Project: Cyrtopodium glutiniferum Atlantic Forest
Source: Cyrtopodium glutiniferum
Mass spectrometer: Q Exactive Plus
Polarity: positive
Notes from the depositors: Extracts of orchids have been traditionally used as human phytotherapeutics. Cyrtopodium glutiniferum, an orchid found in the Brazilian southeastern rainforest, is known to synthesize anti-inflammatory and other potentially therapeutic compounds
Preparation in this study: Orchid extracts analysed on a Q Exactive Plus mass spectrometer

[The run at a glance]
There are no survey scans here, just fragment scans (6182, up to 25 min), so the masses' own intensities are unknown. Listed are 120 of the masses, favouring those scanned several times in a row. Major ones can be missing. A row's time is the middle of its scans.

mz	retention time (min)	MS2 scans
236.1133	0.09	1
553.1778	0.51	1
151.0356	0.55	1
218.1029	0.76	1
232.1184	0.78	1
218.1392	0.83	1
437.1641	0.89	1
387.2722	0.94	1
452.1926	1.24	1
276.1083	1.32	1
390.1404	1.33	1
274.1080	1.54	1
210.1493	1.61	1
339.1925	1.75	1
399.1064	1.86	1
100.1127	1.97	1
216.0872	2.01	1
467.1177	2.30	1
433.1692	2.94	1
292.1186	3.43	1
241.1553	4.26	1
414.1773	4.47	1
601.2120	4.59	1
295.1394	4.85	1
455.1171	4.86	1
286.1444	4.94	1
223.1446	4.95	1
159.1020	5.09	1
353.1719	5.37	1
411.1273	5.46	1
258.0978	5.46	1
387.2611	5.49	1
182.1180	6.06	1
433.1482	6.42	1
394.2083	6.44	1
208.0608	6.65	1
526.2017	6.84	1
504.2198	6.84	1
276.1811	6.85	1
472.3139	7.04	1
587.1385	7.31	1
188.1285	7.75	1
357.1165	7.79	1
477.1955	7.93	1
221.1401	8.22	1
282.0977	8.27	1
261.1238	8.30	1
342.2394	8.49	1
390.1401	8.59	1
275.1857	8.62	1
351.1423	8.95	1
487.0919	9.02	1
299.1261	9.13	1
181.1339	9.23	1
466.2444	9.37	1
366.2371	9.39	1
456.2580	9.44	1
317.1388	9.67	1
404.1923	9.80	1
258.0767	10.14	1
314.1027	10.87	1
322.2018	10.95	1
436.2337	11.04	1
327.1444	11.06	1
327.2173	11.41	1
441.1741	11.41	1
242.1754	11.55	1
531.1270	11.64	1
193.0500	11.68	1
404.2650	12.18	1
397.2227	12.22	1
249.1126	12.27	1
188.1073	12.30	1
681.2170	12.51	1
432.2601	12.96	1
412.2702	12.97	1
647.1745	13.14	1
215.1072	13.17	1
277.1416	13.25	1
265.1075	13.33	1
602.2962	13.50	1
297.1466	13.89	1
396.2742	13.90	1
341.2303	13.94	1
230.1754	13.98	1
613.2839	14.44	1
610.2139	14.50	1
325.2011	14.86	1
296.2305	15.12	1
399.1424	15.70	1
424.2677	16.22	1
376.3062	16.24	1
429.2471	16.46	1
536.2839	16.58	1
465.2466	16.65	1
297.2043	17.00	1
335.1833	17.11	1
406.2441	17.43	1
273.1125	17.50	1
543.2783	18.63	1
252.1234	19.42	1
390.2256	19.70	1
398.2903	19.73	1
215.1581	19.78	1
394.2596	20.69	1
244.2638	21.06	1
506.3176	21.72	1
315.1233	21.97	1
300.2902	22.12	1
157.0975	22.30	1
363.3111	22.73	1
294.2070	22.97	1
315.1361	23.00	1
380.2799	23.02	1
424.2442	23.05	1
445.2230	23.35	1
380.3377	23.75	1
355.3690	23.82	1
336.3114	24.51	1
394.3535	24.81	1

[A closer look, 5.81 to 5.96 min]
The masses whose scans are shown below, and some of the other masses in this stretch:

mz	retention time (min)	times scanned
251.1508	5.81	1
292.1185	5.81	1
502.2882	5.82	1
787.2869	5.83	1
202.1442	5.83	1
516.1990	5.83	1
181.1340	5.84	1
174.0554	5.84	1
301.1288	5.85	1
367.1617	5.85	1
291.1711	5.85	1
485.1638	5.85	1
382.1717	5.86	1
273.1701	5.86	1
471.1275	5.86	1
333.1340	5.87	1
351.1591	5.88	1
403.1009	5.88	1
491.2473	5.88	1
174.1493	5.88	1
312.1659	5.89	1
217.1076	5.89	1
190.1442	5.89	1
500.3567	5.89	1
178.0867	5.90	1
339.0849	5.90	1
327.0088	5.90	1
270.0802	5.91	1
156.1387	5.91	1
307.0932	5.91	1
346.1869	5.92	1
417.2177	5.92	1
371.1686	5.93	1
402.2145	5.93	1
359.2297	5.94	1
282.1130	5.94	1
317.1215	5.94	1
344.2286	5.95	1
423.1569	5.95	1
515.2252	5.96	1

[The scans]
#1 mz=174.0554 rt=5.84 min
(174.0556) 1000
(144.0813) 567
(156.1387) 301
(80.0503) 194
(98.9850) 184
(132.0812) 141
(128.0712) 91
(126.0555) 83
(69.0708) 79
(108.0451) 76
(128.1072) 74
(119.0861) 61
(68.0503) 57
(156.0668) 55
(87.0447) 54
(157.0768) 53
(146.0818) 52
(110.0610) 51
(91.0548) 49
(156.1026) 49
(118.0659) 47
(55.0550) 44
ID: Ion formula probably C10H8NO2+. This ion alone may not settle the call.

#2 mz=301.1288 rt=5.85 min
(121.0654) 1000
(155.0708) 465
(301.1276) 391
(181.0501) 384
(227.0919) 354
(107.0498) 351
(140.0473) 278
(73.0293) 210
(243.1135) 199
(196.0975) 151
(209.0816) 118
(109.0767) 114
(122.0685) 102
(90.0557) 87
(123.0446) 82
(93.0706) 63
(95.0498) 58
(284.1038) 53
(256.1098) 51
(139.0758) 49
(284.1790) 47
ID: Ion C14H21O7+, likely [M+H]+ of C14H20O7; structure open.
Fragment ions: m/z 73.0293 C3H5O2+; m/z 93.0706 C7H9+; m/z 95.0498 C6H7O+; m/z 107.0498 C7H7O+; m/z 121.0654 C8H9O+; m/z 123.0446 C7H7O2+; m/z 139.0758 C8H11O2+; m/z 140.0473 C7H8O3+•; m/z 155.0708 C8H11O3+; m/z 181.0501 C9H9O4+; m/z 209.0816 C11H13O4+ (C3H8O3 lost); m/z 227.0919 C11H15O5+ (C3H6O2 lost); m/z 301.1276 precursor

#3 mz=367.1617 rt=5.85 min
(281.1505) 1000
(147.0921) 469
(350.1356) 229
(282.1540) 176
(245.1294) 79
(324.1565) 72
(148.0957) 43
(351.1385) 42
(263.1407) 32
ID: Ion C16H23N4O6+, likely [M+H]+ of C16H22N4O6; structure open. Class: Benzimidazoles.
Fragment ions: m/z 147.0921 C9H11N2+; m/z 245.1294 C14H17N2O2+; m/z 281.1505 C14H21N2O4+ (C2H2N2O2 lost); m/z 324.1565 C15H22N3O5+ (HNCO lost); m/z 350.1356 C16H20N3O6+ (NH3 lost)

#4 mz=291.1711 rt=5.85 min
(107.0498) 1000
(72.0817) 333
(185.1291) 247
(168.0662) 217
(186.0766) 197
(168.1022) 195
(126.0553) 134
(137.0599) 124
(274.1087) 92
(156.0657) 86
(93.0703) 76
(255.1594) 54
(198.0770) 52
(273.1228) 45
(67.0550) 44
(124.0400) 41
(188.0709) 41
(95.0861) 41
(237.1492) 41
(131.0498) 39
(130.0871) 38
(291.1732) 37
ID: Ion C16H23N2O3+, likely [M+H]+ of C16H22N2O3; structure open.
Fragment ions: m/z 67.0550 C5H7+; m/z 72.0817 C4H10N+; m/z 93.0703 C7H9+; m/z 95.0861 C7H11+; m/z 107.0498 C7H7O+; m/z 124.0400 C6H6NO2+; m/z 126.0553 C6H8NO2+; m/z 137.0599 C8H9O2+; m/z 156.0657 C7H10NO3+; m/z 168.0662 C8H10NO3+; m/z 168.1022 C9H14NO2+; m/z 185.1291 C9H17N2O2+; m/z 188.0709 C11H10NO2+; m/z 237.1492 C14H21O3+ (C2H2N2 lost); m/z 291.1732 precursor

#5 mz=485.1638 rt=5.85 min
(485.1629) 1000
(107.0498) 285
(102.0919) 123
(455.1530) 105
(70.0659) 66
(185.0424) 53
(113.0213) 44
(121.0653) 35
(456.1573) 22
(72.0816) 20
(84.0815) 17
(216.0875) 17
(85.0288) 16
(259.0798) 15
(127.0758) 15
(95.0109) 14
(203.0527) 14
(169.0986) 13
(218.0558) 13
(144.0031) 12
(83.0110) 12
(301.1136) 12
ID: By mass alone: 127.0758 C7H11O2+, 121.0653 C8H9O+, 107.0498 C7H7O+, 102.0919 C5H12NO+, 85.0288 C4H5O2+, 84.0815 C5H10N+, 72.0816 C4H10N+, 70.0659 C4H8N+. Commonly read as 70.0659 (proline immonium), though other structures fit.

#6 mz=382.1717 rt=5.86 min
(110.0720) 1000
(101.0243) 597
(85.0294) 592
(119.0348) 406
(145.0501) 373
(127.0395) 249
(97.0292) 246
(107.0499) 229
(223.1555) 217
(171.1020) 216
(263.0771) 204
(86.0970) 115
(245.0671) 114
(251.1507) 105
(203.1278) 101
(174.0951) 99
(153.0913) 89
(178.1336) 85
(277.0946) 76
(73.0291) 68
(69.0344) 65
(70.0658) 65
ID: By mass alone: 127.0395 C6H7O3+, 119.0348 C4H7O4+, 110.0720 C5H8N3+, 107.0499 C7H7O+, 101.0243 C4H5O3+, 97.0292 C5H5O2+, 86.0970 C5H12N+, 85.0294 C4H5O2+, 73.0291 C3H5O2+, 70.0658 C4H8N+, 69.0344 C4H5O+. Commonly read as 110.0720 (histidine immonium), though other structures fit.

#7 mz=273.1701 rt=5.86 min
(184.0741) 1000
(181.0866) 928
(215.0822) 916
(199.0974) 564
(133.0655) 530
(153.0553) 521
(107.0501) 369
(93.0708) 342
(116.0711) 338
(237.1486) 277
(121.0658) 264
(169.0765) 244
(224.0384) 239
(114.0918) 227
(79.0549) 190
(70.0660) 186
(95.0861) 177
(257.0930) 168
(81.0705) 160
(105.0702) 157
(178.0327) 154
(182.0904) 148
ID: Mass differences fit 2 H2O to 237.1486. By mass alone: 114.0918 C6H12NO+, 95.0861 C7H11+, 93.0708 C7H9+, 81.0705 C6H9+, 79.0549 C6H7+, 70.0660 C4H8N+. Commonly read as 70.0660 (proline immonium), though other structures fit.

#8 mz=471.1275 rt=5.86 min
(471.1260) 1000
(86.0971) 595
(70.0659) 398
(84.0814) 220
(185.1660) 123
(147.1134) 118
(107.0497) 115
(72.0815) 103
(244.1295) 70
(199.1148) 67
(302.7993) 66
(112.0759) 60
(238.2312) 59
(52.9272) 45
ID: Ranked ion formulas (unconfirmed): C21H23N6O3S2+, score 0.09. By mass alone: 147.1134 C6H15N2O2+, 112.0759 C6H10NO+, 107.0497 C7H7O+, 86.0971 C5H12N+, 84.0814 C5H10N+, 72.0815 C4H10N+, 70.0659 C4H8N+. Commonly read as 86.0971 (leucine or isoleucine immonium), 84.0814 (lysine or pipecolate immonium), 70.0659 (proline immonium), though other structures fit.

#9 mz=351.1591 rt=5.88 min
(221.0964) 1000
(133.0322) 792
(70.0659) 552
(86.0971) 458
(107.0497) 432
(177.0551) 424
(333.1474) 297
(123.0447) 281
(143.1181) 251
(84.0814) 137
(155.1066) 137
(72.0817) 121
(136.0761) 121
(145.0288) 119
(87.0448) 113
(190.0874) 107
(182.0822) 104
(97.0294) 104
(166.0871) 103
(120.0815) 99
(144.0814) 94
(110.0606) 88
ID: Ranked ion formulas (unconfirmed): C14H27N2O6S+, score 0.84. If right, neutral C14H26N2O6S, [M+H]+. Under C14H27N2O6S+: fragment formulas: 221.0964 C8H17N2O3S+, 190.0874 C11H12NO2+, 182.0822 C9H12NO3+, 177.0551 C10H9O3+, 166.0871 C9H12NO2+, 155.1066 C9H15O2+, 145.0288 C9H5O2+, 144.0814 C10H10N+, 143.1181 C7H15N2O+, 136.0761 C8H10NO+, 133.0322 C5H9O2S+, 123.0447 C7H7O2+, 120.0815 C8H10N+, 110.0606 C6H8NO+, 107.0497 C7H7O+, 97.0294 C5H5O2+, 87.0448 C4H7O2+, 86.0971 C5H12N+, 84.0814 C5H10N+, 72.0817 C4H10N+, 70.0659 C4H8N+.

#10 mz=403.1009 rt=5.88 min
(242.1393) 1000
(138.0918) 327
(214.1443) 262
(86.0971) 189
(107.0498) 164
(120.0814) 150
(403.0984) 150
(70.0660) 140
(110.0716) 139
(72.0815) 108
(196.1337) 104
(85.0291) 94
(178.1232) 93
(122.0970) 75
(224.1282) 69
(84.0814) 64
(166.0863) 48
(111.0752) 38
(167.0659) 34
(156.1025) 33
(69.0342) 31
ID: By mass alone: 138.0918 C8H12NO+, 122.0970 C8H12N+, 120.0814 C8H10N+, 110.0716 C5H8N3+, 107.0498 C7H7O+, 86.0971 C5H12N+, 85.0291 C4H5O2+, 84.0814 C5H10N+, 72.0815 C4H10N+, 70.0660 C4H8N+. Commonly read as 120.0814 (phenylalanine immonium), 86.0971 (leucine or isoleucine immonium), though other structures fit.

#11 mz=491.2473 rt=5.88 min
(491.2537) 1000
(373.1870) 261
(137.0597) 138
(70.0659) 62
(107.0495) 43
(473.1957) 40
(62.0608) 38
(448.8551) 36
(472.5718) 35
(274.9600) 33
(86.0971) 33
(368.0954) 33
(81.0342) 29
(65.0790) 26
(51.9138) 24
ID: By mass alone: 107.0495 C7H7O+, 86.0971 C5H12N+, 81.0342 C5H5O+, 70.0659 C4H8N+, 62.0608 C2H8NO+. Commonly read as 70.0659 (proline immonium), though other structures fit.

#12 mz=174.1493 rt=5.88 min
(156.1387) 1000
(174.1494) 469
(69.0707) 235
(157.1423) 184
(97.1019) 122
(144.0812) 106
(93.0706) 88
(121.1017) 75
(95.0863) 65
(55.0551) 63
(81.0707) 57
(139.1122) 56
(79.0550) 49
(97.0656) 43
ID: Tentatively 9-aminononanoic acid, NCCCCCCCCC(=O)O (C9H19NO2, [M+H]+).
Structure candidates for C9H19NO2 [M+H]+, most likely first: 9-aminononanoic acid, NCCCCCCCCC(=O)O (0.67); other (0.33)
Fragment ions: m/z 55.0551 C4H7+; m/z 69.0707 C5H9+; m/z 79.0550 C6H7+; m/z 81.0707 C6H9+; m/z 93.0706 C7H9+; m/z 95.0863 C7H11+; m/z 97.0656 C6H9O+; m/z 97.1019 C7H13+ (C2H7NO2 lost); m/z 121.1017 C9H13+ (2 H2O + NH3 lost); m/z 139.1122 C9H15O+ (H2O + NH3 lost); m/z 156.1387 C9H18NO+ (H2O lost); m/z 174.1494 precursor

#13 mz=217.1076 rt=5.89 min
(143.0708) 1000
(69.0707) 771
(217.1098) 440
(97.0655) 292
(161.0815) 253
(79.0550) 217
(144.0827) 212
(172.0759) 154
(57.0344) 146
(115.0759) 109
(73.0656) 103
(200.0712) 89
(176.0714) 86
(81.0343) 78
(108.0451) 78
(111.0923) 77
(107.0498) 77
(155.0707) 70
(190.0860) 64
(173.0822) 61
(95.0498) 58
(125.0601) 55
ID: Ion C10H17O5+, likely [M+H]+ of C10H16O5; structure open.
Fragment ions: m/z 57.0344 C3H5O+; m/z 69.0707 C5H9+; m/z 73.0656 C4H9O+; m/z 79.0550 C6H7+; m/z 81.0343 C5H5O+; m/z 95.0498 C6H7O+; m/z 97.0655 C6H9O+; m/z 107.0498 C7H7O+; m/z 115.0759 C6H11O2+; m/z 125.0601 C7H9O2+ (C3H8O3 lost); m/z 143.0708 C7H11O3+ (C3H6O2 lost); m/z 155.0707 C8H11O3+ (C2H6O2 lost); m/z 161.0815 C7H13O4+ (C3H4O lost); m/z 217.1098 precursor

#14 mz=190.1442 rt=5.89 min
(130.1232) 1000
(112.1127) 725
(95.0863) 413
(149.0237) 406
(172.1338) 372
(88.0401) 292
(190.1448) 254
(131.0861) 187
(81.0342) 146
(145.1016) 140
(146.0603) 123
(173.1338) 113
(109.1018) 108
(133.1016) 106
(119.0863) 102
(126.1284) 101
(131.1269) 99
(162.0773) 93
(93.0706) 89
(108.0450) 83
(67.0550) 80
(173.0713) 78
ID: Ion C9H20NO3+, likely [M+H]+ of C9H19NO3; structure open. Class: Carboxylic acids and derivatives.
Fragment ions: m/z 67.0550 C5H7+; m/z 81.0342 C5H5O+; m/z 88.0401 C3H6NO2+; m/z 93.0706 C7H9+; m/z 95.0863 C7H11+; m/z 109.1018 C8H13+; m/z 112.1127 C7H14N+ (C2H6O3 lost); m/z 119.0863 C9H11+; m/z 126.1284 C8H16N+ (CH2O2 + H2O lost); m/z 130.1232 C7H16NO+ (C2H4O2 lost); m/z 172.1338 C9H18NO2+ (H2O lost); m/z 190.1448 precursor

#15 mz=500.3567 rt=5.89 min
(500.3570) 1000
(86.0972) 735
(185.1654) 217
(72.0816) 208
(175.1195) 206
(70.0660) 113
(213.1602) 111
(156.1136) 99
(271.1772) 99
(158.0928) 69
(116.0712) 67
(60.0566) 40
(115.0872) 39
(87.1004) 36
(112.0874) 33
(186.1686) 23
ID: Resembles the [M+H]+ spectrum of leucylleucylarginine (CC(C)CC(N)C(=O)NC(CC(C)C)C(=O)NC(CCCN=C(N)N)C(=O)O, m/z 401.2871); the precursor differs by +C5H9NO. That gives C23H45N7O5 ([M+H]+). Treat the relationship as a lead only.
Fragment ions: m/z 70.0660 C4H8N+; m/z 72.0816 C4H10N+; m/z 86.0972 C5H12N+; m/z 112.0874 C5H10N3+; m/z 115.0872 C5H11N2O+; m/z 116.0712 C5H10NO2+; m/z 156.1136 C7H14N3O+; m/z 158.0928 C6H12N3O2+; m/z 175.1195 C6H15N4O2+; m/z 185.1654 C10H21N2O+; m/z 271.1772 C12H23N4O3+; m/z 500.3570 precursor

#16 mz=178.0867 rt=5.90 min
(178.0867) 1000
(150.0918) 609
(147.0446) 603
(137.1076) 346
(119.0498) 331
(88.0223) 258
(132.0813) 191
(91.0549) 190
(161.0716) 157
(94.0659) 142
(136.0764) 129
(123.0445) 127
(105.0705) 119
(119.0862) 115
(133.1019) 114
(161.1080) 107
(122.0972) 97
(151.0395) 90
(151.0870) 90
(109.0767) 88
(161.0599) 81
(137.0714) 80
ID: The ion is C10H12NO2+.
Structure candidates for C10H13NO3 [M+H-H2O]+, most likely first: Tyrosine methyl ester, COC(=O)C(N)Cc1ccc(O)cc1 (0.04); N-Methyltyrosine, CNC(Cc1ccc(O)cc1)C(=O)O (0.04); N-Acetyldopamine, CC(=O)NCCc1ccc(O)c(O)c1 (0.03); other (0.89)
Fragment ions: m/z 91.0549 C7H7+ (C3H5NO2 lost); m/z 94.0659 C6H8N+ (C4H4O2 lost); m/z 105.0705 C8H9+ (C2H3NO2 lost); m/z 119.0498 C8H7O+ (C2H5NO lost); m/z 119.0862 C9H11+ (CHNO2 lost); m/z 122.0972 C8H12N+ (C2O2 lost); m/z 123.0445 C7H7O2+ (C3H5N lost); m/z 132.0813 C9H10N+ (CH2O2 lost); m/z 136.0764 C8H10NO+ (C2H2O lost); m/z 147.0446 C9H7O2+ (CH5N lost); m/z 150.0918 C9H12NO+ (CO lost); m/z 161.0599 C10H9O2+ (NH3 lost); m/z 178.0867 precursor

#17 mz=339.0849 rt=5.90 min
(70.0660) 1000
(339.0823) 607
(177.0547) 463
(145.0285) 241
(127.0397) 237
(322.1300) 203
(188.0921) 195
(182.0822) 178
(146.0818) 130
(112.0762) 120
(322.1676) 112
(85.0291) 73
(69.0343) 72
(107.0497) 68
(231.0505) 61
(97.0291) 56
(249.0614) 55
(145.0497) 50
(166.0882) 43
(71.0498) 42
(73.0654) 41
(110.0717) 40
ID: Elutes with scan 2, and together they fit one molecule, C14H20O7, as [M+H]+ there and [M+K]+ here. Going by this scan only: By mass alone: 146.0818 C6H12NO3+, 127.0397 C6H7O3+, 112.0762 C6H10NO+, 107.0497 C7H7O+, 97.0291 C5H5O2+, 85.0291 C4H5O2+, 70.0660 C4H8N+, 69.0343 C4H5O+. Commonly read as 70.0660 (proline immonium), though other structures fit.

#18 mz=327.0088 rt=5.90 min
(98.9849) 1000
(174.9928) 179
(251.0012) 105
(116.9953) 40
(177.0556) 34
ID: Ion formula probably C9H19Cl3O4P+.

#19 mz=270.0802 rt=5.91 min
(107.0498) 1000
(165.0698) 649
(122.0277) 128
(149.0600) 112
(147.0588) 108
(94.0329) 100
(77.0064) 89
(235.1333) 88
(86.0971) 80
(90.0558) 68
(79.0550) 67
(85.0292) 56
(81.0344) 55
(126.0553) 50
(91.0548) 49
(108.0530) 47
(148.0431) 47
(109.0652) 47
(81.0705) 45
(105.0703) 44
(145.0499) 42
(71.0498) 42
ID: Ion C12H16NO4S+, likely [M+H]+ of C12H15NO4S; structure open. Class: Carboxylic acids and derivatives.
Fragment ions: m/z 71.0498 C4H7O+; m/z 77.0064 C2H5OS+; m/z 79.0550 C6H7+; m/z 81.0344 C5H5O+; m/z 81.0705 C6H9+; m/z 85.0292 C4H5O2+; m/z 86.0971 C5H12N+; m/z 90.0558 C3H8NO2+; m/z 91.0548 C7H7+; m/z 94.0329 C2H8NOS+; m/z 105.0703 C8H9+; m/z 107.0498 C7H7O+; m/z 109.0652 C7H9O+; m/z 122.0277 C3H8NO2S+; m/z 126.0553 C6H8NO2+; m/z 145.0499 C6H9O4+; m/z 148.0431 C5H10NO2S+; m/z 149.0600 C9H9O2+

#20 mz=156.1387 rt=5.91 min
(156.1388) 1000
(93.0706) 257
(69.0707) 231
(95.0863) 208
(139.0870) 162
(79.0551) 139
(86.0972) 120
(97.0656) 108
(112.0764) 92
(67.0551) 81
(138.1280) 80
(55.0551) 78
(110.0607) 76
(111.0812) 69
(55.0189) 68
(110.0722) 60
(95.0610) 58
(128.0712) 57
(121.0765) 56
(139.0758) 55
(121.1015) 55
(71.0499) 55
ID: The ion is C9H18NO+.
Fragment ions: m/z 55.0189 C3H3O+; m/z 55.0551 C4H7+; m/z 67.0551 C5H7+ (C4H11NO lost); m/z 69.0707 C5H9+ (C4H9NO lost); m/z 71.0499 C4H7O+ (C5H11N lost); m/z 79.0551 C6H7+; m/z 86.0972 C5H12N+ (C4H6O lost); m/z 93.0706 C7H9+; m/z 95.0863 C7H11+ (C2H7NO lost); m/z 97.0656 C6H9O+ (C3H9N lost); m/z 111.0812 C7H11O+ (C2H7N lost); m/z 112.0764 C6H10NO+ (C3H8 lost); m/z 121.1015 C9H13+ (H2O + NH3 lost); m/z 138.1280 C9H16N+ (H2O lost); m/z 156.1388 precursor

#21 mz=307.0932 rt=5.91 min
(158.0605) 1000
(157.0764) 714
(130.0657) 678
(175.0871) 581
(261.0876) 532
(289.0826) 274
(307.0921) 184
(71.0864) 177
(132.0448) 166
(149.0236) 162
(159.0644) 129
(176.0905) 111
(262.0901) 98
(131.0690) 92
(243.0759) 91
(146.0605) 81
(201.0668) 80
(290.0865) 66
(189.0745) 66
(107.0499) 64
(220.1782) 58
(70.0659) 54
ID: Ion C14H15N2O6+, likely [M+H]+ of C14H14N2O6; structure open.
Fragment ions: m/z 70.0659 C4H8N+; m/z 107.0499 C7H7O+; m/z 130.0657 C9H8N+; m/z 132.0448 C8H6NO+; m/z 146.0605 C9H8NO+; m/z 149.0236 C8H5O3+; m/z 157.0764 C10H9N2+; m/z 158.0605 C10H8NO+; m/z 175.0871 C10H11N2O+; m/z 201.0668 C11H9N2O2+; m/z 261.0876 C13H13N2O4+ (CH2O2 lost); m/z 289.0826 C14H13N2O5+ (H2O lost); m/z 307.0921 precursor

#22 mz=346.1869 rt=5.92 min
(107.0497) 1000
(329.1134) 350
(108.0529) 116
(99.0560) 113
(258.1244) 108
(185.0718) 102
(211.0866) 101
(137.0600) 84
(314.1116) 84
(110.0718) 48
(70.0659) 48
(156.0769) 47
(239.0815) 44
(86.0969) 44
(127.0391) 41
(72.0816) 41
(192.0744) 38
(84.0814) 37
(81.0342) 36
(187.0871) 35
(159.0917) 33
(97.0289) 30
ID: Ion C16H28NO7+, likely [M+NH4]+ of C16H24O7; structure open.
Structure candidates for C16H24O7 [M+NH4]+, most likely first: Rhododendrin, CC(CCc1ccc(O)cc1)OC1OC(CO)C(O)C(O)C1O (0.14); other (0.86)
Fragment ions: m/z 107.0497 C7H7O+; m/z 127.0391 C6H7O3+; m/z 137.0600 C8H9O2+

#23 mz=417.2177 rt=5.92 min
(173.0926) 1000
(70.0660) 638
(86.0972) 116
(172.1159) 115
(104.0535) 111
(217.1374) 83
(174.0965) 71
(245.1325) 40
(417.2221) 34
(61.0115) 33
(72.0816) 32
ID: Ion C18H33N4O5S+, likely [M+H]+ of C18H32N4O5S; structure open. Class: Carboxylic acids and derivatives.
Structure candidates for C18H32N4O5S [M+H]+, most likely first: CSCCC(N)C(=O)NC(CC(C)C)C(=O)N1CCCC1C(=O)NCC(=O)O (in silico) (0.09); CCC(C)C(NC(=O)C(N)CCSC)C(=O)N1CCCC1C(=O)NCC(=O)O (in silico) (0.05); other (0.86)
Fragment ions: m/z 70.0660 C4H8N+; m/z 86.0972 C5H12N+; m/z 104.0535 C4H10NS+; m/z 172.1159 C9H18NS+; m/z 173.0926 C7H13N2O3+; m/z 217.1374 C10H21N2OS+; m/z 417.2221 precursor

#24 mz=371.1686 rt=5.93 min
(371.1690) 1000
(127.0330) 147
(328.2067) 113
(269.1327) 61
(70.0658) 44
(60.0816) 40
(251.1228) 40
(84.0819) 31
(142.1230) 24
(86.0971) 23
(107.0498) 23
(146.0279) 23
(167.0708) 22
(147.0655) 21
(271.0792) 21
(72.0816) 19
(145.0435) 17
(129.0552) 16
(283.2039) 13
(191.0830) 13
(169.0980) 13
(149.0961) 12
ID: By mass alone: 169.0980 C8H13N2O2+, 142.1230 C8H16NO+, 129.0552 C6H9O3+, 107.0498 C7H7O+, 86.0971 C5H12N+, 72.0816 C4H10N+, 70.0658 C4H8N+, 60.0816 C3H10N+. Commonly read as 86.0971 (leucine or isoleucine immonium), 70.0658 (proline immonium), though other structures fit.

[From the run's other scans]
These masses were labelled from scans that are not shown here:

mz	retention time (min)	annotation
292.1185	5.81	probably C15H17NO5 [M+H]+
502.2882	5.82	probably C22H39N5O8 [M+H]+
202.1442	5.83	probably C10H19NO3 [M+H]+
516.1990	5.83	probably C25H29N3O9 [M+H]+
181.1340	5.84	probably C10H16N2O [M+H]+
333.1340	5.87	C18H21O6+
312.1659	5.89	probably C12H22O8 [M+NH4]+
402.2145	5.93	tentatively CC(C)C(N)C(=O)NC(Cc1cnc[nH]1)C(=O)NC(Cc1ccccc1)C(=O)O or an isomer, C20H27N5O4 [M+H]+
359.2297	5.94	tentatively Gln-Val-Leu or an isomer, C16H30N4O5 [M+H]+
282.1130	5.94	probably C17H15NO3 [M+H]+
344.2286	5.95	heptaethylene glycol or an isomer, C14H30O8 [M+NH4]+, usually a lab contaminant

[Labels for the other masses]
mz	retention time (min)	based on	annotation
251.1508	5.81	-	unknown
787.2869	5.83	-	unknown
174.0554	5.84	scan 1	tentatively C10H8NO2+
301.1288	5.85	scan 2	probably C14H20O7 [M+H]+
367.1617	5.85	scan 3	probably C16H22N4O6 [M+H]+
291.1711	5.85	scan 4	probably C16H22N2O3 [M+H]+
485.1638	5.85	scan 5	unknown
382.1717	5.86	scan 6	unknown
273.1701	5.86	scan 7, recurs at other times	unknown (perhaps background, or a peak's tail)
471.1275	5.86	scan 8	unknown
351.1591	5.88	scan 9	unknown
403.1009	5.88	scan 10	unknown
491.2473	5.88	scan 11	unknown
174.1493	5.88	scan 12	tentatively 9-aminononanoic acid, C9H19NO2 [M+H]+
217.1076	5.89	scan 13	probably C10H16O5 [M+H]+
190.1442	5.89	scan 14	probably C9H19NO3 [M+H]+
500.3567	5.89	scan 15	probably C23H45N7O5 [M+H]+
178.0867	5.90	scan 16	C10H12NO2+
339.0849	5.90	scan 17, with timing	probably [M+K]+ of the molecule that gives 301.1288 (C14H20O7)
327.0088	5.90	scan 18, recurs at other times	tentatively C9H19Cl3O4P+ (perhaps background, or a peak's tail)
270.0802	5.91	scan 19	probably C12H15NO4S [M+H]+
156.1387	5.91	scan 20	C9H18NO+
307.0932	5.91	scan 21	probably C14H14N2O6 [M+H]+
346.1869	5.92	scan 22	probably C16H24O7 [M+NH4]+
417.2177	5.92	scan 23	probably C18H32N4O5S [M+H]+
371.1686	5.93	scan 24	unknown
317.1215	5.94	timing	probably [M+Na]+ of the molecule that gives 312.1659 (C12H22O8)
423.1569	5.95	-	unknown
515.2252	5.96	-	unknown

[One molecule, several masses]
- At 5.85 min, 2 masses probably come from one molecule, C14H20O7: 301.1288 [M+H]+ and 339.0849 [M+K]+.
- At 5.89 min, 2 masses probably come from one molecule, C12H22O8: 312.1659 [M+NH4]+ and 317.1215 [M+Na]+.